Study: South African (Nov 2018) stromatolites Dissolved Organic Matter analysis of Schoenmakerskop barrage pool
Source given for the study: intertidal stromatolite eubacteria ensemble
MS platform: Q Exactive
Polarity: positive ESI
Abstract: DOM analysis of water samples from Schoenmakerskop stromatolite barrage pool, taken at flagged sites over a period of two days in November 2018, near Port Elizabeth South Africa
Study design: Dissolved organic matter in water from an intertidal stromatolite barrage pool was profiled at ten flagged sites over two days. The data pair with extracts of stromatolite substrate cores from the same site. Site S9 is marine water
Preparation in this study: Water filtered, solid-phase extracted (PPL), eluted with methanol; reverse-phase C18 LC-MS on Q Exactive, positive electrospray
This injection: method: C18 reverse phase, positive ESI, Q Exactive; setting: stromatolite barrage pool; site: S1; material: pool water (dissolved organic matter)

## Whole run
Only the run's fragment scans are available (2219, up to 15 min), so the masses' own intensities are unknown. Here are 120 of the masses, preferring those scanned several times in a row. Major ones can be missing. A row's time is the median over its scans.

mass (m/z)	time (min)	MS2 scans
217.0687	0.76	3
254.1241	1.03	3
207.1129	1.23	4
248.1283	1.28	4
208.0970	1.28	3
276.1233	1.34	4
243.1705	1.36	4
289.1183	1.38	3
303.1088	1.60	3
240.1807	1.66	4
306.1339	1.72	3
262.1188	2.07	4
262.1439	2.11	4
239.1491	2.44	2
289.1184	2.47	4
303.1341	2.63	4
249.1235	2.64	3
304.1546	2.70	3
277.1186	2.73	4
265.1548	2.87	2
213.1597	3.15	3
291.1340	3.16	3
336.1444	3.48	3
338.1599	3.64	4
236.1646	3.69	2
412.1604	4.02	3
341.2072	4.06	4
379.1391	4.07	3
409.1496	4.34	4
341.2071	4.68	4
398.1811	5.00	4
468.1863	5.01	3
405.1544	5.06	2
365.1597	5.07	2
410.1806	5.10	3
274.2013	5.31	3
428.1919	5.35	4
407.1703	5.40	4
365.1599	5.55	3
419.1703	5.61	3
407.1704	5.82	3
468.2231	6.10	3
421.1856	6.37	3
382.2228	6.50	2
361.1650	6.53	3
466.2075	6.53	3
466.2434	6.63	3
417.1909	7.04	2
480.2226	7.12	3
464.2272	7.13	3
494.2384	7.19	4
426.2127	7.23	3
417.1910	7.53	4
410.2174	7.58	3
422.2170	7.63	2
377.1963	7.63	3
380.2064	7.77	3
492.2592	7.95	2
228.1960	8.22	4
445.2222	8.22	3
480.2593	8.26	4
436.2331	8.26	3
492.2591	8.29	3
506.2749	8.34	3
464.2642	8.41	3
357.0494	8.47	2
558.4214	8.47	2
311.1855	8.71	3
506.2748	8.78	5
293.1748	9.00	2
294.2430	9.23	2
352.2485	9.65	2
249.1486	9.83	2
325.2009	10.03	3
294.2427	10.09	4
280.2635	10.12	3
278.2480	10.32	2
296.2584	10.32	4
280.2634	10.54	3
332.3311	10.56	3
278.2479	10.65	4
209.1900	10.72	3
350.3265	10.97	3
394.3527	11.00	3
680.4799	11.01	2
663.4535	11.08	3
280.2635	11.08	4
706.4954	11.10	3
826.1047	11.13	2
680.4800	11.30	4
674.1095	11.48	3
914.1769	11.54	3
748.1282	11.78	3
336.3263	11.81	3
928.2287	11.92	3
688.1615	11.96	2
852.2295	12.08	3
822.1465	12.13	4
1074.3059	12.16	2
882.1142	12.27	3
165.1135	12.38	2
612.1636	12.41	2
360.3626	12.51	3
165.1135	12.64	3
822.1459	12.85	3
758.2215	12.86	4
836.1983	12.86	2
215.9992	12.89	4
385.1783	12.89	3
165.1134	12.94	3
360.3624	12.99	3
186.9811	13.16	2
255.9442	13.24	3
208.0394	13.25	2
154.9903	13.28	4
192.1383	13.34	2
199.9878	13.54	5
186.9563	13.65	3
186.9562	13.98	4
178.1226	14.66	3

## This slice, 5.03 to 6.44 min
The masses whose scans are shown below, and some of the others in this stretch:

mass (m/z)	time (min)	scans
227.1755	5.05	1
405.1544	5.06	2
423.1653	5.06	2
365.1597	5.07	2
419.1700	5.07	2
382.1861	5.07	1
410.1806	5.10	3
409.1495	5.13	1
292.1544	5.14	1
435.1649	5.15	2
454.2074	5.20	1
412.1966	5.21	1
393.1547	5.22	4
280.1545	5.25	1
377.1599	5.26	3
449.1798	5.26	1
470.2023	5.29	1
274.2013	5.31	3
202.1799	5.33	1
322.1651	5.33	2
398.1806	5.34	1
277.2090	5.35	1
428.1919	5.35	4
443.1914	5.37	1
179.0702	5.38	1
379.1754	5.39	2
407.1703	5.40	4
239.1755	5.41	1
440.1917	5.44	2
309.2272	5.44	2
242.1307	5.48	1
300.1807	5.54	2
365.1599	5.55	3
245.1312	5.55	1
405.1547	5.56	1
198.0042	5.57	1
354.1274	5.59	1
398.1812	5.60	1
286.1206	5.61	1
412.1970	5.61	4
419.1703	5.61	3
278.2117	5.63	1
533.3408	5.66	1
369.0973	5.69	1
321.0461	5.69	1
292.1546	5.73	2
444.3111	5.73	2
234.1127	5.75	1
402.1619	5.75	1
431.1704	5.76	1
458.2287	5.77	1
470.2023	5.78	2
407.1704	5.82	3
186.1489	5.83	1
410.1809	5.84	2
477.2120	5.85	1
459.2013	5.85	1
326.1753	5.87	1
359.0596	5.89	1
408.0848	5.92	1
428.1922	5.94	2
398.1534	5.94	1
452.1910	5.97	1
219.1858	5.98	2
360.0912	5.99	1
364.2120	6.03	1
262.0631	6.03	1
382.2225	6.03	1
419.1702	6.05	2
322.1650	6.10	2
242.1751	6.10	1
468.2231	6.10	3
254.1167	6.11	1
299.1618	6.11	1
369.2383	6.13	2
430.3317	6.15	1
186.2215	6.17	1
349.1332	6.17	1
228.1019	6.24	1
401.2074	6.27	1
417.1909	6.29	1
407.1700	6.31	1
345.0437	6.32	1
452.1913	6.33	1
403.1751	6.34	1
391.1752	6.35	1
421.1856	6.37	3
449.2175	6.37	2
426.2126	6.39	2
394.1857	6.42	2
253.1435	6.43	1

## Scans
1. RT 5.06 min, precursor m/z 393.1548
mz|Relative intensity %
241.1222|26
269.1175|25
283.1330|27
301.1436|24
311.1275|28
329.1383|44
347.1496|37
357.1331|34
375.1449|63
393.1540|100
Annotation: Composition C20H25O8+; not identified further. (p = 1.00).
Assigned peaks: 241.1222 C16H17O2+; 269.1175 C17H17O3+; 283.1330 C18H19O3+; 301.1436 C18H21O4+ loss of C2H4O4; 311.1275 C19H19O4+; 329.1383 C19H21O5+ loss of CH2O2 + H2O; 347.1496 C19H23O6+ loss of CH2O2; 357.1331 C20H21O6+ loss of 2 H2O; 393.1540 C20H25O8+ (precursor)

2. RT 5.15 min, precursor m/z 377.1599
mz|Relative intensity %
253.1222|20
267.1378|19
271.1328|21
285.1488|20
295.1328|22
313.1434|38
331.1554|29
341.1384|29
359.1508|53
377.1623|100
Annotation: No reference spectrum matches. No formula scored well. Mass differences fit 2 H2O to 341.1384, CH2O2 to 331.1554, CH2O2 + H2O to 313.1434.

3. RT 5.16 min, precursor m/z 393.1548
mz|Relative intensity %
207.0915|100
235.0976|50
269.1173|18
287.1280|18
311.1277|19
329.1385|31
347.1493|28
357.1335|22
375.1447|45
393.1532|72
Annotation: Composition C20H25O8+; not identified further. (p = 0.96).
Assigned peaks: 269.1173 C17H17O3+; 287.1280 C17H19O4+; 311.1277 C19H19O4+; 329.1385 C19H21O5+ loss of CH2O2 + H2O; 347.1493 C19H23O6+ loss of CH2O2; 357.1335 C20H21O6+ loss of 2 H2O; 375.1447 C20H23O7+ loss of H2O; 393.1532 C20H25O8+ (precursor)

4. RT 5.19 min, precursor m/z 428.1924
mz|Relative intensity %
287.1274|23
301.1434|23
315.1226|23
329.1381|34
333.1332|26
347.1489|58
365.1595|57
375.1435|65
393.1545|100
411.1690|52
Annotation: Likely formula C20H26O9 ([M+NH4]+, ion C20H30NO9+). (p = 0.95).
Assigned peaks: 287.1274 C17H19O4+; 301.1434 C18H21O4+; 315.1226 C18H19O5+; 329.1381 C19H21O5+; 333.1332 C18H21O6+; 347.1489 C19H23O6+; 365.1595 C19H25O7+ loss of CH5NO2; 375.1435 C20H23O7+ loss of 2 H2O + NH3; 393.1545 C20H25O8+ loss of H2O + NH3

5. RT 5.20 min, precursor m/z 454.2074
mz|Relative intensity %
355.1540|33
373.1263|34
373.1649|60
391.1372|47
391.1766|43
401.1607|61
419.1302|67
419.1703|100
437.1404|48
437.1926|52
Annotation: Likely formula C22H28O9 ([M+NH4]+, ion C22H32NO9+). (p = 0.94).
Assigned peaks: 355.1540 C21H23O5+; 373.1649 C21H25O6+; 419.1703 C22H27O8+ loss of H2O + NH3

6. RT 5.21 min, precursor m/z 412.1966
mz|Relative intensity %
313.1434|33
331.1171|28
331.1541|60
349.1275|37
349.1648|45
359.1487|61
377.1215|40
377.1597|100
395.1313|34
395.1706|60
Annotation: Likely formula C20H26O8 ([M+NH4]+, ion C20H30NO8+). (p = 0.98).
Assigned peaks: 313.1434 C19H21O4+; 331.1171 C18H19O6+; 331.1541 C19H23O5+; 349.1275 C18H21O7+; 349.1648 C19H25O6+ loss of CH5NO2; 359.1487 C20H23O6+ loss of 2 H2O + NH3; 377.1597 C20H25O7+ loss of H2O + NH3; 395.1706 C20H27O8+ loss of NH3

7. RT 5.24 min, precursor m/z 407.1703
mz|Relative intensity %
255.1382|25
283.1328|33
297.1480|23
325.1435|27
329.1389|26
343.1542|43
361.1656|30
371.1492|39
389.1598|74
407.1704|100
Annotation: Likely formula C21H26O8 ([M+H]+, ion C21H27O8+). (p = 0.92).
Assigned peaks: 255.1382 C17H19O2+; 283.1328 C18H19O3+; 297.1480 C19H21O3+; 325.1435 C20H21O4+; 329.1389 C19H21O5+ loss of C2H6O3; 343.1542 C20H23O5+ loss of CH2O2 + H2O; 371.1492 C21H23O6+ loss of 2 H2O; 389.1598 C21H25O7+ loss of H2O; 407.1704 C21H27O8+ (precursor)

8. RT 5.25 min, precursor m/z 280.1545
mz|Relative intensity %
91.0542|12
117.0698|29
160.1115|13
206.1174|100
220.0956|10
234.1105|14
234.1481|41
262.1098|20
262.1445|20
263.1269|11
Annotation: Ion formula probably C15H22NO4+. This ion alone may not settle the call. (p = 0.88).
Assigned peaks: 91.0542 C7H7+; 117.0698 C9H9+; 160.1115 C11H14N+; 206.1174 C12H16NO2+ loss of C3H6O2; 234.1481 C14H20NO2+ loss of CH2O2; 262.1445 C15H20NO3+ loss of H2O; 263.1269 C15H19O4+ loss of NH3

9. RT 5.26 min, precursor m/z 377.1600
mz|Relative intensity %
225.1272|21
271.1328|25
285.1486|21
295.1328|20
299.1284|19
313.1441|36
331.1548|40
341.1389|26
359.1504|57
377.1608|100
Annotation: Composition C20H25O7+; not identified further. (p = 1.00).
Assigned peaks: 225.1272 C16H17O+; 271.1328 C17H19O3+; 285.1486 C18H21O3+ loss of C2H4O4; 295.1328 C19H19O3+; 299.1284 C18H19O4+ loss of C2H6O3; 313.1441 C19H21O4+ loss of CH2O2 + H2O; 331.1548 C19H23O5+ loss of CH2O2; 341.1389 C20H21O5+ loss of 2 H2O; 377.1608 C20H25O7+ (precursor)

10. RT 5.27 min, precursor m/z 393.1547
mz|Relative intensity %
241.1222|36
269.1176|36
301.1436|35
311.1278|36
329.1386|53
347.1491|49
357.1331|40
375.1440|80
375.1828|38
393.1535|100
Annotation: Composition C20H25O8+; not identified further. (p = 1.00).
Assigned peaks: 241.1222 C16H17O2+; 269.1176 C17H17O3+; 301.1436 C18H21O4+ loss of C2H4O4; 311.1278 C19H19O4+; 329.1386 C19H21O5+ loss of CH2O2 + H2O; 347.1491 C19H23O6+ loss of CH2O2; 357.1331 C20H21O6+ loss of 2 H2O; 375.1440 C20H23O7+ loss of H2O; 393.1535 C20H25O8+ (precursor)

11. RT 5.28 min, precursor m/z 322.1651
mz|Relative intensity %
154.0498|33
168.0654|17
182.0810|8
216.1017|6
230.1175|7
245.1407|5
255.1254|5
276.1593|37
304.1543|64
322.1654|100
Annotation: Likely formula C17H23NO5 ([M+H]+, ion C17H24NO5+). (p = 0.98).
Assigned peaks: 154.0498 C7H8NO3+; 168.0654 C8H10NO3+; 182.0810 C9H12NO3+; 216.1017 C13H14NO2+; 230.1175 C14H16NO2+ loss of C3H8O3; 276.1593 C16H22NO3+ loss of CH2O2; 304.1543 C17H22NO4+ loss of H2O; 322.1654 C17H24NO5+ (precursor)

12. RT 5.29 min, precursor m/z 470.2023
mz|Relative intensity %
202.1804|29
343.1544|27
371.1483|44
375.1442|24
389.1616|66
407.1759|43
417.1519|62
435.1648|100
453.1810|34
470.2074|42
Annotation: Composition C22H32NO10+; not identified further. (p = 0.97).
Assigned peaks: 202.1804 C11H24NO2+; 343.1544 C20H23O5+; 371.1483 C21H23O6+; 375.1442 C20H23O7+; 435.1648 C22H27O9+ loss of H2O + NH3; 470.2074 C22H32NO10+ (precursor)

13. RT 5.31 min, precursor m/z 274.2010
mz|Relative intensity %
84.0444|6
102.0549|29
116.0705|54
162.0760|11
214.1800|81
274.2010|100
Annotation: Likely formula C14H27NO4 ([M+H]+, ion C14H28NO4+). (p = 0.99).
Candidates for C14H27NO4 [M+H]+, with the chance of each: 0.36 3-[2-carboxyethyl(octyl)amino]propanoic acid, CCCCCCCCN(CCC(=O)O)CCC(=O)O; 0.18 3-[2-carboxyethyl(2-ethylhexyl)amino]propanoic acid, CCCCC(CC)CN(CCC(=O)O)CCC(=O)O; 0.46 something else
Assigned peaks: 84.0444 C4H6NO+; 102.0549 C4H8NO2+; 116.0705 C5H10NO2+; 162.0760 C6H12NO4+; 214.1800 C12H24NO2+ loss of C2H4O2; 274.2010 C14H28NO4+ (precursor)

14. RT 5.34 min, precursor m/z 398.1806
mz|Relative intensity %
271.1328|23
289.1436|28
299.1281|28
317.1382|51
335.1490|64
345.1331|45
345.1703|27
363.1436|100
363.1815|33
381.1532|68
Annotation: Likely formula C19H24O8 ([M+NH4]+, ion C19H28NO8+). (p = 0.97).
Assigned peaks: 271.1328 C17H19O3+; 289.1436 C17H21O4+; 299.1281 C18H19O4+; 317.1382 C18H21O5+; 335.1490 C18H23O6+ loss of CH5NO2; 345.1331 C19H21O6+ loss of 2 H2O + NH3; 363.1436 C19H23O7+ loss of H2O + NH3; 381.1532 C19H25O8+ loss of NH3

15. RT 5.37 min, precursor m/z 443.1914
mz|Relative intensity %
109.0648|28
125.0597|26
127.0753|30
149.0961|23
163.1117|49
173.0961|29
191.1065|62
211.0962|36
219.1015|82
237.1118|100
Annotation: Likely formula C21H30O10 ([M+H]+, ion C21H31O10+). (p = 0.78).
Assigned peaks: 109.0648 C7H9O+; 125.0597 C7H9O2+; 127.0753 C7H11O2+; 149.0961 C10H13O+; 163.1117 C11H15O+; 173.0961 C12H13O+; 191.1065 C12H15O2+; 211.0962 C11H15O4+; 219.1015 C13H15O3+; 237.1118 C13H17O4+

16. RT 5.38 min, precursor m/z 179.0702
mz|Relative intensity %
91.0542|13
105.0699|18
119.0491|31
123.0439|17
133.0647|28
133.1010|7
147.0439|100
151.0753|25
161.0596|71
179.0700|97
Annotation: [M+H]+ of C10H10O3; probably Coniferyl aldehyde, COc1cc(C=CC=O)ccc1O or a near isomer. (p = 0.77).
Candidates for C10H10O3 [M+H]+, with the chance of each: 0.48 Coniferyl aldehyde, COc1cc(C=CC=O)ccc1O; 0.07 3-(3-hydroxy-4-methoxyphenyl)prop-2-enal, COc1ccc(C=CC=O)cc1O; 0.04 3-(2-hydroxy-3-methoxyphenyl)prop-2-enal, COc1cccc(C=CC=O)c1O; 0.41 something else
Assigned peaks: 91.0542 C7H7+ loss of C3H4O3; 105.0699 C8H9+ loss of C2H2O3; 119.0491 C8H7O+ loss of C2H4O2; 123.0439 C7H7O2+ loss of C3H4O; 133.0647 C9H9O+ loss of CH2O2; 147.0439 C9H7O2+ loss of CH4O; 151.0753 C9H11O2+ loss of CO; 161.0596 C10H9O2+ loss of H2O; 179.0700 C10H11O3+ (precursor)

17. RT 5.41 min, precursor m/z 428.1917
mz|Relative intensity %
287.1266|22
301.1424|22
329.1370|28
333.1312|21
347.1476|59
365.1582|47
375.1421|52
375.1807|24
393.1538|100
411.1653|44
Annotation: Likely formula C20H26O9 ([M+NH4]+, ion C20H30NO9+). (p = 0.95).
Assigned peaks: 301.1424 C18H21O4+; 365.1582 C19H25O7+ loss of CH5NO2; 393.1538 C20H25O8+ loss of H2O + NH3; 411.1653 C20H27O9+ loss of NH3

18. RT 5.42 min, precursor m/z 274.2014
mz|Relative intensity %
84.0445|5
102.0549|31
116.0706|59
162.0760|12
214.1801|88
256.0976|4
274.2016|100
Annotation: Likely formula C14H27NO4 ([M+H]+, ion C14H28NO4+). (p = 0.98).
Candidates for C14H27NO4 [M+H]+, with the chance of each: 0.36 3-[2-carboxyethyl(octyl)amino]propanoic acid, CCCCCCCCN(CCC(=O)O)CCC(=O)O; 0.18 3-[2-carboxyethyl(2-ethylhexyl)amino]propanoic acid, CCCCC(CC)CN(CCC(=O)O)CCC(=O)O; 0.46 something else
Assigned peaks: 84.0445 C4H6NO+; 102.0549 C4H8NO2+; 116.0706 C5H10NO2+; 162.0760 C6H12NO4+; 214.1801 C12H24NO2+ loss of C2H4O2; 274.2016 C14H28NO4+ (precursor)

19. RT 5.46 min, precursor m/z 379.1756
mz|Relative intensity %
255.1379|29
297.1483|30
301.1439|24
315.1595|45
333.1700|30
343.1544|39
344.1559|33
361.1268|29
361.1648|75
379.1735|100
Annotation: Likely formula C20H26O7 ([M+H]+, ion C20H27O7+). (p = 0.95).
Assigned peaks: 255.1379 C17H19O2+; 297.1483 C19H21O3+; 301.1439 C18H21O4+ loss of C2H6O3; 315.1595 C19H23O4+ loss of CH2O2 + H2O; 333.1700 C19H25O5+ loss of CH2O2; 343.1544 C20H23O5+ loss of 2 H2O; 361.1648 C20H25O6+ loss of H2O; 379.1735 C20H27O7+ (precursor)

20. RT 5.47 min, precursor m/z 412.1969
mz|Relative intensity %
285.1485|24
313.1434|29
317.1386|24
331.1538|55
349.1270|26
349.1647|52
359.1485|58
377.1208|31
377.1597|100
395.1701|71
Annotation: Likely formula C20H26O8 ([M+NH4]+, ion C20H30NO8+). (p = 0.96).
Assigned peaks: 285.1485 C18H21O3+; 313.1434 C19H21O4+; 317.1386 C18H21O5+; 331.1538 C19H23O5+; 349.1270 C18H21O7+; 349.1647 C19H25O6+ loss of CH5NO2; 359.1485 C20H23O6+ loss of 2 H2O + NH3; 377.1597 C20H25O7+ loss of H2O + NH3; 395.1701 C20H27O8+ loss of NH3

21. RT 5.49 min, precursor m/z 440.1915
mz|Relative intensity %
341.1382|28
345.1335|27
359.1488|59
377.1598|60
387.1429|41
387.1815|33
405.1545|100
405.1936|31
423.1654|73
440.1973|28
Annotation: Likely formula C21H26O9 ([M+NH4]+, ion C21H30NO9+). (p = 0.97).
Assigned peaks: 341.1382 C20H21O5+; 345.1335 C19H21O6+; 359.1488 C20H23O6+; 377.1598 C20H25O7+ loss of CH5NO2; 387.1429 C21H23O7+ loss of 2 H2O + NH3; 405.1545 C21H25O8+ loss of H2O + NH3; 423.1654 C21H27O9+ loss of NH3

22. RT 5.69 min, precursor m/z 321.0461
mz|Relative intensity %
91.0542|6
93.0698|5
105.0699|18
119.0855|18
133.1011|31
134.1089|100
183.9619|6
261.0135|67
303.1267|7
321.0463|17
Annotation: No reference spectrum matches. Candidate ion formulas, none certain: C15H14ClN2O2S+ 0.88. The first would be C15H13ClN2O2S as [M+H]+. Under C15H14ClN2O2S+: assigned product ions: 261.0135 C14H10ClOS+, 183.9619 C7H3ClNOS+, 119.0855 C9H11+, 105.0699 C8H9+, 93.0698 C7H9+, 91.0542 C7H7+.

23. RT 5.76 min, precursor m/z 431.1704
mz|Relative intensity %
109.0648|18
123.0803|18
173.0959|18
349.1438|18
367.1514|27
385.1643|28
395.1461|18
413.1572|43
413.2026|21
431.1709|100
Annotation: Composition C23H27O8+; not identified further. (p = 0.93).
Assigned peaks: 109.0648 C7H9O+; 123.0803 C8H11O+; 173.0959 C12H13O+; 349.1438 C22H21O4+; 385.1643 C22H25O6+ loss of CH2O2; 431.1709 C23H27O8+ (precursor)

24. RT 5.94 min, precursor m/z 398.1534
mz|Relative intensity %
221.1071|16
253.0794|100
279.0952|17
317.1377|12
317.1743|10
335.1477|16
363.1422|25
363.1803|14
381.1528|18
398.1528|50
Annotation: Likely formula C21H23N3O3S ([M+H]+, ion C21H24N3O3S+). (p = 0.97).
Candidates for C21H23N3O3S [M+H]+, with the chance of each: 0.47 O=C(O)COCCN1CCN(C2=Nc3ccccc3Sc3ccccc32)CC1; 0.53 something else
Assigned peaks: 221.1071 C15H13N2+; 253.0794 C15H13N2S+; 279.0952 C17H15N2S+; 398.1528 C21H24N3O3S+ (precursor)

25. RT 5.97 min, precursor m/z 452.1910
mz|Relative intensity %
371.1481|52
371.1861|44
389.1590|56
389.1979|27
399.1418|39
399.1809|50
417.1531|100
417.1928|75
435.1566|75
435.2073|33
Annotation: Likely formula C22H26O9 ([M+NH4]+, ion C22H30NO9+). (p = 0.93).
Assigned peaks: 371.1481 C21H23O6+; 389.1590 C21H25O7+ loss of CH5NO2; 417.1531 C22H25O8+ loss of H2O + NH3

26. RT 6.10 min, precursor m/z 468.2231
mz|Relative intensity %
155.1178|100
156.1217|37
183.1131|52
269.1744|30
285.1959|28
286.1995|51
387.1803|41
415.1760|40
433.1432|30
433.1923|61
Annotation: Composition C23H34NO9+; not identified further. A better scan would help confirm this.

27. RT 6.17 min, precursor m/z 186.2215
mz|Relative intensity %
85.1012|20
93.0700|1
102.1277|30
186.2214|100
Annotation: Composition C12H28N+; not identified further. (p = 1.00).
Assigned peaks: 85.1012 C6H13+; 102.1277 C6H16N+ loss of C6H12; 186.2214 C12H28N+ (precursor)

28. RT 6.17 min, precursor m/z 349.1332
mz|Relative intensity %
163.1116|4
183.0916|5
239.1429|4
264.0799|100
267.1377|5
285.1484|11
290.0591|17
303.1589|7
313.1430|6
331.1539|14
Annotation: [M+H]+ of C16H20N4O3S: Torasemide, Cc1cccc(Nc2ccncc2S(=O)(=O)NC(=O)NC(C)C)c1, or an isomer much like it. (p = 0.98).
Candidates for C16H20N4O3S [M+H]+, with the chance of each: 0.31 Torasemide, Cc1cccc(Nc2ccncc2S(=O)(=O)NC(=O)NC(C)C)c1; 0.69 something else
Assigned peaks: 163.1116 C11H15O+; 264.0799 C12H14N3O2S+ loss of C4H7NO; 290.0591 C13H12N3O3S+ loss of C3H9N

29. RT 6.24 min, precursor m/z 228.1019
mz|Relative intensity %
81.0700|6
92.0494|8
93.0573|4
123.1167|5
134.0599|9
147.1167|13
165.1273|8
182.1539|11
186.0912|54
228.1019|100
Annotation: Likely formula C14H13NO2 ([M+H]+, ion C14H14NO2+). (p = 0.96).
Candidates for C14H13NO2 [M+H]+, with the chance of each: 0.12 N-(4-hydroxyphenyl)-N-phenylacetamide, CC(=O)N(c1ccccc1)c1ccc(O)cc1 (in silico); 0.08 N-(4-phenoxyphenyl)acetamide, CC(=O)Nc1ccc(Oc2ccccc2)cc1; 0.80 something else
Assigned peaks: 81.0700 C6H9+; 92.0494 C6H6N+; 134.0599 C8H8NO+ loss of C6H6O; 186.0912 C12H12NO+ loss of C2H2O; 228.1019 C14H14NO2+ (precursor)

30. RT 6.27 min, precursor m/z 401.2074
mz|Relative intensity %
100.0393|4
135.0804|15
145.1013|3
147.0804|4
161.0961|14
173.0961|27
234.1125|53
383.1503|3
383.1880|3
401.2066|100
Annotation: Likely formula C22H28N2O5 ([M+H]+, ion C22H29N2O5+). (p = 0.85).
Candidates for C22H28N2O5 [M+H]+, with the chance of each: 0.20 CC(Cc1ccc(OCC2CNC(=O)O2)cc1)NCC(O)COc1ccccc1 (in silico); 0.80 something else
Assigned peaks: 100.0393 C4H6NO2+; 135.0804 C9H11O+; 145.1013 C11H13+; 147.0804 C10H11O+; 161.0961 C11H13O+; 173.0961 C12H13O+; 234.1125 C13H16NO3+; 401.2066 C22H29N2O5+ (precursor)

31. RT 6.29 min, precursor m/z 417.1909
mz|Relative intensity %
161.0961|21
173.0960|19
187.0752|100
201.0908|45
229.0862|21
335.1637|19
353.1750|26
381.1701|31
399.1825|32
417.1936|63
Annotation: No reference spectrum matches. No formula scored well. Mass differences fit 2 H2O to 381.1701, CH2O2 + H2O to 353.1750.

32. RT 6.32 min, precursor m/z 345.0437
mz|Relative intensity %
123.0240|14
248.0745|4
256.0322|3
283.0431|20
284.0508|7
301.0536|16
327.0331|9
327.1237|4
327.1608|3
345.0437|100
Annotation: Likely formula C17H10ClFN2O3 ([M+H]+, ion C17H11ClFN2O3+). (p = 0.73).
Candidates for C17H10ClFN2O3 [M+H]+, with the chance of each: 0.06 O=C(c1ccccc1F)c1cc(Cl)ccc1-n1cncc1C(=O)O (in silico); 0.05 O=C(c1ccccc1F)c1cc(Cl)ccc1-n1ccnc1C(=O)O (in silico); 0.89 something else
Assigned peaks: 123.0240 C7H4FO+; 248.0745 C16H9FN2+•; 256.0322 C15H8ClFN+ loss of C2H3NO3; 283.0431 C16H9ClFN2+ loss of CH2O3; 284.0508 C16H10ClFN2+•; 301.0536 C16H11ClFN2O+ loss of CO2; 327.0331 C17H9ClFN2O2+ loss of H2O; 345.0437 C17H11ClFN2O3+ (precursor)

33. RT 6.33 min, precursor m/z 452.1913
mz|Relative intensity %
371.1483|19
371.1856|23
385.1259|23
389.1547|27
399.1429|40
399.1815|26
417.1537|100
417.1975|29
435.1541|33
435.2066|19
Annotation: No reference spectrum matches. No formula scored well. Mass differences fit H2O + NH3 to 417.1537.

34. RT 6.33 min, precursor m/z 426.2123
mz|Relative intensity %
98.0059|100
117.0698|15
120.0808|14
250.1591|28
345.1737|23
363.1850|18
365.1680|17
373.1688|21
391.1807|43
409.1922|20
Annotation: Ion formula probably C21H32NO8+. This ion alone may not settle the call. Much of the strong signal is not assigned to this ion.

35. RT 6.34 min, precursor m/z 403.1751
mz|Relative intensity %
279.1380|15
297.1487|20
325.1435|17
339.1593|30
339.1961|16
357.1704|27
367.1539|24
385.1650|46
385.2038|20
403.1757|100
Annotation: Composition C22H27O7+; not identified further. (p = 1.00).
Assigned peaks: 279.1380 C19H19O2+; 297.1487 C19H21O3+; 325.1435 C20H21O4+ loss of C2H6O3; 339.1593 C21H23O4+ loss of CH2O2 + H2O; 357.1704 C21H25O5+ loss of CH2O2; 367.1539 C22H23O5+ loss of 2 H2O; 385.1650 C22H25O6+ loss of H2O; 403.1757 C22H27O7+ (precursor)

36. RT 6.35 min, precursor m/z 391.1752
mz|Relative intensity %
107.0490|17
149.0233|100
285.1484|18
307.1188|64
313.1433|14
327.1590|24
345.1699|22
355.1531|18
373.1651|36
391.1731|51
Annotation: Likely formula C21H26O7 ([M+H]+, ion C21H27O7+). (p = 0.86).
Assigned peaks: 107.0490 C7H7O+; 149.0233 C8H5O3+; 285.1484 C18H21O3+; 313.1433 C19H21O4+ loss of C2H6O3; 327.1590 C20H23O4+ loss of CH2O2 + H2O; 345.1699 C20H25O5+ loss of CH2O2; 355.1531 C21H23O5+ loss of 2 H2O; 373.1651 C21H25O6+ loss of H2O; 391.1731 C21H27O7+ (precursor)

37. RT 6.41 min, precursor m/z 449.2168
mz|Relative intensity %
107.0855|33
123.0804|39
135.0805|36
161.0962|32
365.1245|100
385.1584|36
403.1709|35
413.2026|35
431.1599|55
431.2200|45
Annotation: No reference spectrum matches. No formula scored well. Low-mass fragments fit 135.0805 C9H11O+, 123.0804 C8H11O+, 107.0855 C8H11+.

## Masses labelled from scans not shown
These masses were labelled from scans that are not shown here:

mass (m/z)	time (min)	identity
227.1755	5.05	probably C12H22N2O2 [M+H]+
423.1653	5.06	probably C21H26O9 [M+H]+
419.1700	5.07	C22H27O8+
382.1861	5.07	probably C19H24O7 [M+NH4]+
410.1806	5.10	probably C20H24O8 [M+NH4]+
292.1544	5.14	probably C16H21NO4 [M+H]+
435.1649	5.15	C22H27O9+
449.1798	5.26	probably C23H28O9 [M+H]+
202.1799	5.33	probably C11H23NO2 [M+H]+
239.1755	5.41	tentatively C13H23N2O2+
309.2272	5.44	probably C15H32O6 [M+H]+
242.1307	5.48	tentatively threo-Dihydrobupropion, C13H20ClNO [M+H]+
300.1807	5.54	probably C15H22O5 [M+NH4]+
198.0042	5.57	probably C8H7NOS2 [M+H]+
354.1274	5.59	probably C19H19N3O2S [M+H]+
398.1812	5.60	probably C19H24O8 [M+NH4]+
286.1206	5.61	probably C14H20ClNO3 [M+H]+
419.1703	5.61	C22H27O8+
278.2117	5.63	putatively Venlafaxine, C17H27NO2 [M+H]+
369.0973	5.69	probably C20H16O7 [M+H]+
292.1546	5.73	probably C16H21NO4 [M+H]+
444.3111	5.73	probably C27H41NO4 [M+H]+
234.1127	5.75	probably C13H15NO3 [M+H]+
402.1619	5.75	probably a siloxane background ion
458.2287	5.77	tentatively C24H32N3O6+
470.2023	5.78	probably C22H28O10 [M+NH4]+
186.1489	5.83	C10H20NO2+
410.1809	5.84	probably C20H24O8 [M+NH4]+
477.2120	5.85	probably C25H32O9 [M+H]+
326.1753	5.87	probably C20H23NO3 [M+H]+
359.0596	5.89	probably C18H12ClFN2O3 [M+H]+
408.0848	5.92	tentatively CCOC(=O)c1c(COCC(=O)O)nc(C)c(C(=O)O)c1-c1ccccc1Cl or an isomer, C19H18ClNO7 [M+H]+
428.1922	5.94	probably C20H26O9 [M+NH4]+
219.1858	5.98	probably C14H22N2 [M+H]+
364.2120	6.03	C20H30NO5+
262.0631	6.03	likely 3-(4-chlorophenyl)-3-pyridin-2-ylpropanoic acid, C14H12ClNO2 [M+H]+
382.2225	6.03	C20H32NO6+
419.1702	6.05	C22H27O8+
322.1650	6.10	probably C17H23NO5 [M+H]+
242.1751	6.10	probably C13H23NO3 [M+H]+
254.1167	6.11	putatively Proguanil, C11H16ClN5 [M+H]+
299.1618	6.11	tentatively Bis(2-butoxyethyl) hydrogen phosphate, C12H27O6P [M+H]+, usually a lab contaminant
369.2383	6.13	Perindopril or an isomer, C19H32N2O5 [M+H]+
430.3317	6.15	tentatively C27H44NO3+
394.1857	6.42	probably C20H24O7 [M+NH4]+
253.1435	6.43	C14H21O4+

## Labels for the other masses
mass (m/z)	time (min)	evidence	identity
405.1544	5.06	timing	probably [M+H-H2O]+ of the molecule that gives 423.1653 (C21H26O9)
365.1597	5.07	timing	probably [M+H]+ of the molecule that gives 382.1861 (C19H24O7)
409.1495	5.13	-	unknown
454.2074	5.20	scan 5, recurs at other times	probably C22H28O9 [M+NH4]+ (perhaps background, or a peak's tail)
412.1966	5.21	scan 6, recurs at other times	probably C20H26O8 [M+NH4]+ (perhaps background, or a peak's tail)
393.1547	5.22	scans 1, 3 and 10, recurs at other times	C20H25O8+ (perhaps background, or a peak's tail)
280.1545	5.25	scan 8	tentatively C15H22NO4+
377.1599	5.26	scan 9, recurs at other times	C20H25O7+ (perhaps background, or a peak's tail)
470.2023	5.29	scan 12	C22H32NO10+
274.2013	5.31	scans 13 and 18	probably C14H27NO4 [M+H]+
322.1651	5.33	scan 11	probably C17H23NO5 [M+H]+
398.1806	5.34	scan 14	probably C19H24O8 [M+NH4]+
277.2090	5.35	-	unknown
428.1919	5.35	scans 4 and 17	probably C20H26O9 [M+NH4]+
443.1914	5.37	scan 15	probably C21H30O10 [M+H]+
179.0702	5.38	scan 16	likely Coniferyl aldehyde or an isomer, C10H10O3 [M+H]+
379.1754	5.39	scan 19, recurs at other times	probably C20H26O7 [M+H]+ (perhaps background, or a peak's tail)
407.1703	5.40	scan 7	probably C21H26O8 [M+H]+
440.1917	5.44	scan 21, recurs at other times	probably C21H26O9 [M+NH4]+ (perhaps background, or a peak's tail)
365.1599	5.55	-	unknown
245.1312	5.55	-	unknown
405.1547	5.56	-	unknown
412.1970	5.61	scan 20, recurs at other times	probably C20H26O8 [M+NH4]+ (perhaps background, or a peak's tail)
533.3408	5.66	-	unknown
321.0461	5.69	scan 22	unknown
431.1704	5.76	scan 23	C23H27O8+
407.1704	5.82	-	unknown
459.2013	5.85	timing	probably [M+H-H2O]+ of the molecule that gives 477.2120 (C25H32O9)
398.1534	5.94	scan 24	probably C21H23N3O3S [M+H]+
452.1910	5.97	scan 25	probably C22H26O9 [M+NH4]+
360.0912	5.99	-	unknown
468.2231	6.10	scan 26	probably C23H34NO9+
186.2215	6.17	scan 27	C12H28N+
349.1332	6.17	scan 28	Torasemide or an isomer, C16H20N4O3S [M+H]+
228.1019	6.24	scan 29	probably C14H13NO2 [M+H]+
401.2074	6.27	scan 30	probably C22H28N2O5 [M+H]+
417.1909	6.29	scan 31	unknown
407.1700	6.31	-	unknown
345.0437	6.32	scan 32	probably C17H10ClFN2O3 [M+H]+
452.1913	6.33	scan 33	unknown
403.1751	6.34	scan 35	C22H27O7+
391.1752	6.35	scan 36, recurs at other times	probably C21H26O7 [M+H]+ (perhaps background, or a peak's tail)
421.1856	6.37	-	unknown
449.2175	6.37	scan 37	unknown
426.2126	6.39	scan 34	tentatively C21H32NO8+ (the spectrum may be mixed)

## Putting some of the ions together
- At 5.06 min, 2 masses probably come from one molecule, C21H26O9: 423.1653 [M+H]+ and 405.1544 [M+H-H2O]+.
- At 5.07 min, 2 masses probably come from one molecule, C19H24O7: 382.1861 [M+NH4]+ and 365.1597 [M+H]+.
- At 5.85 min, 2 masses probably come from one molecule, C25H32O9: 477.2120 [M+H]+ and 459.2013 [M+H-H2O]+.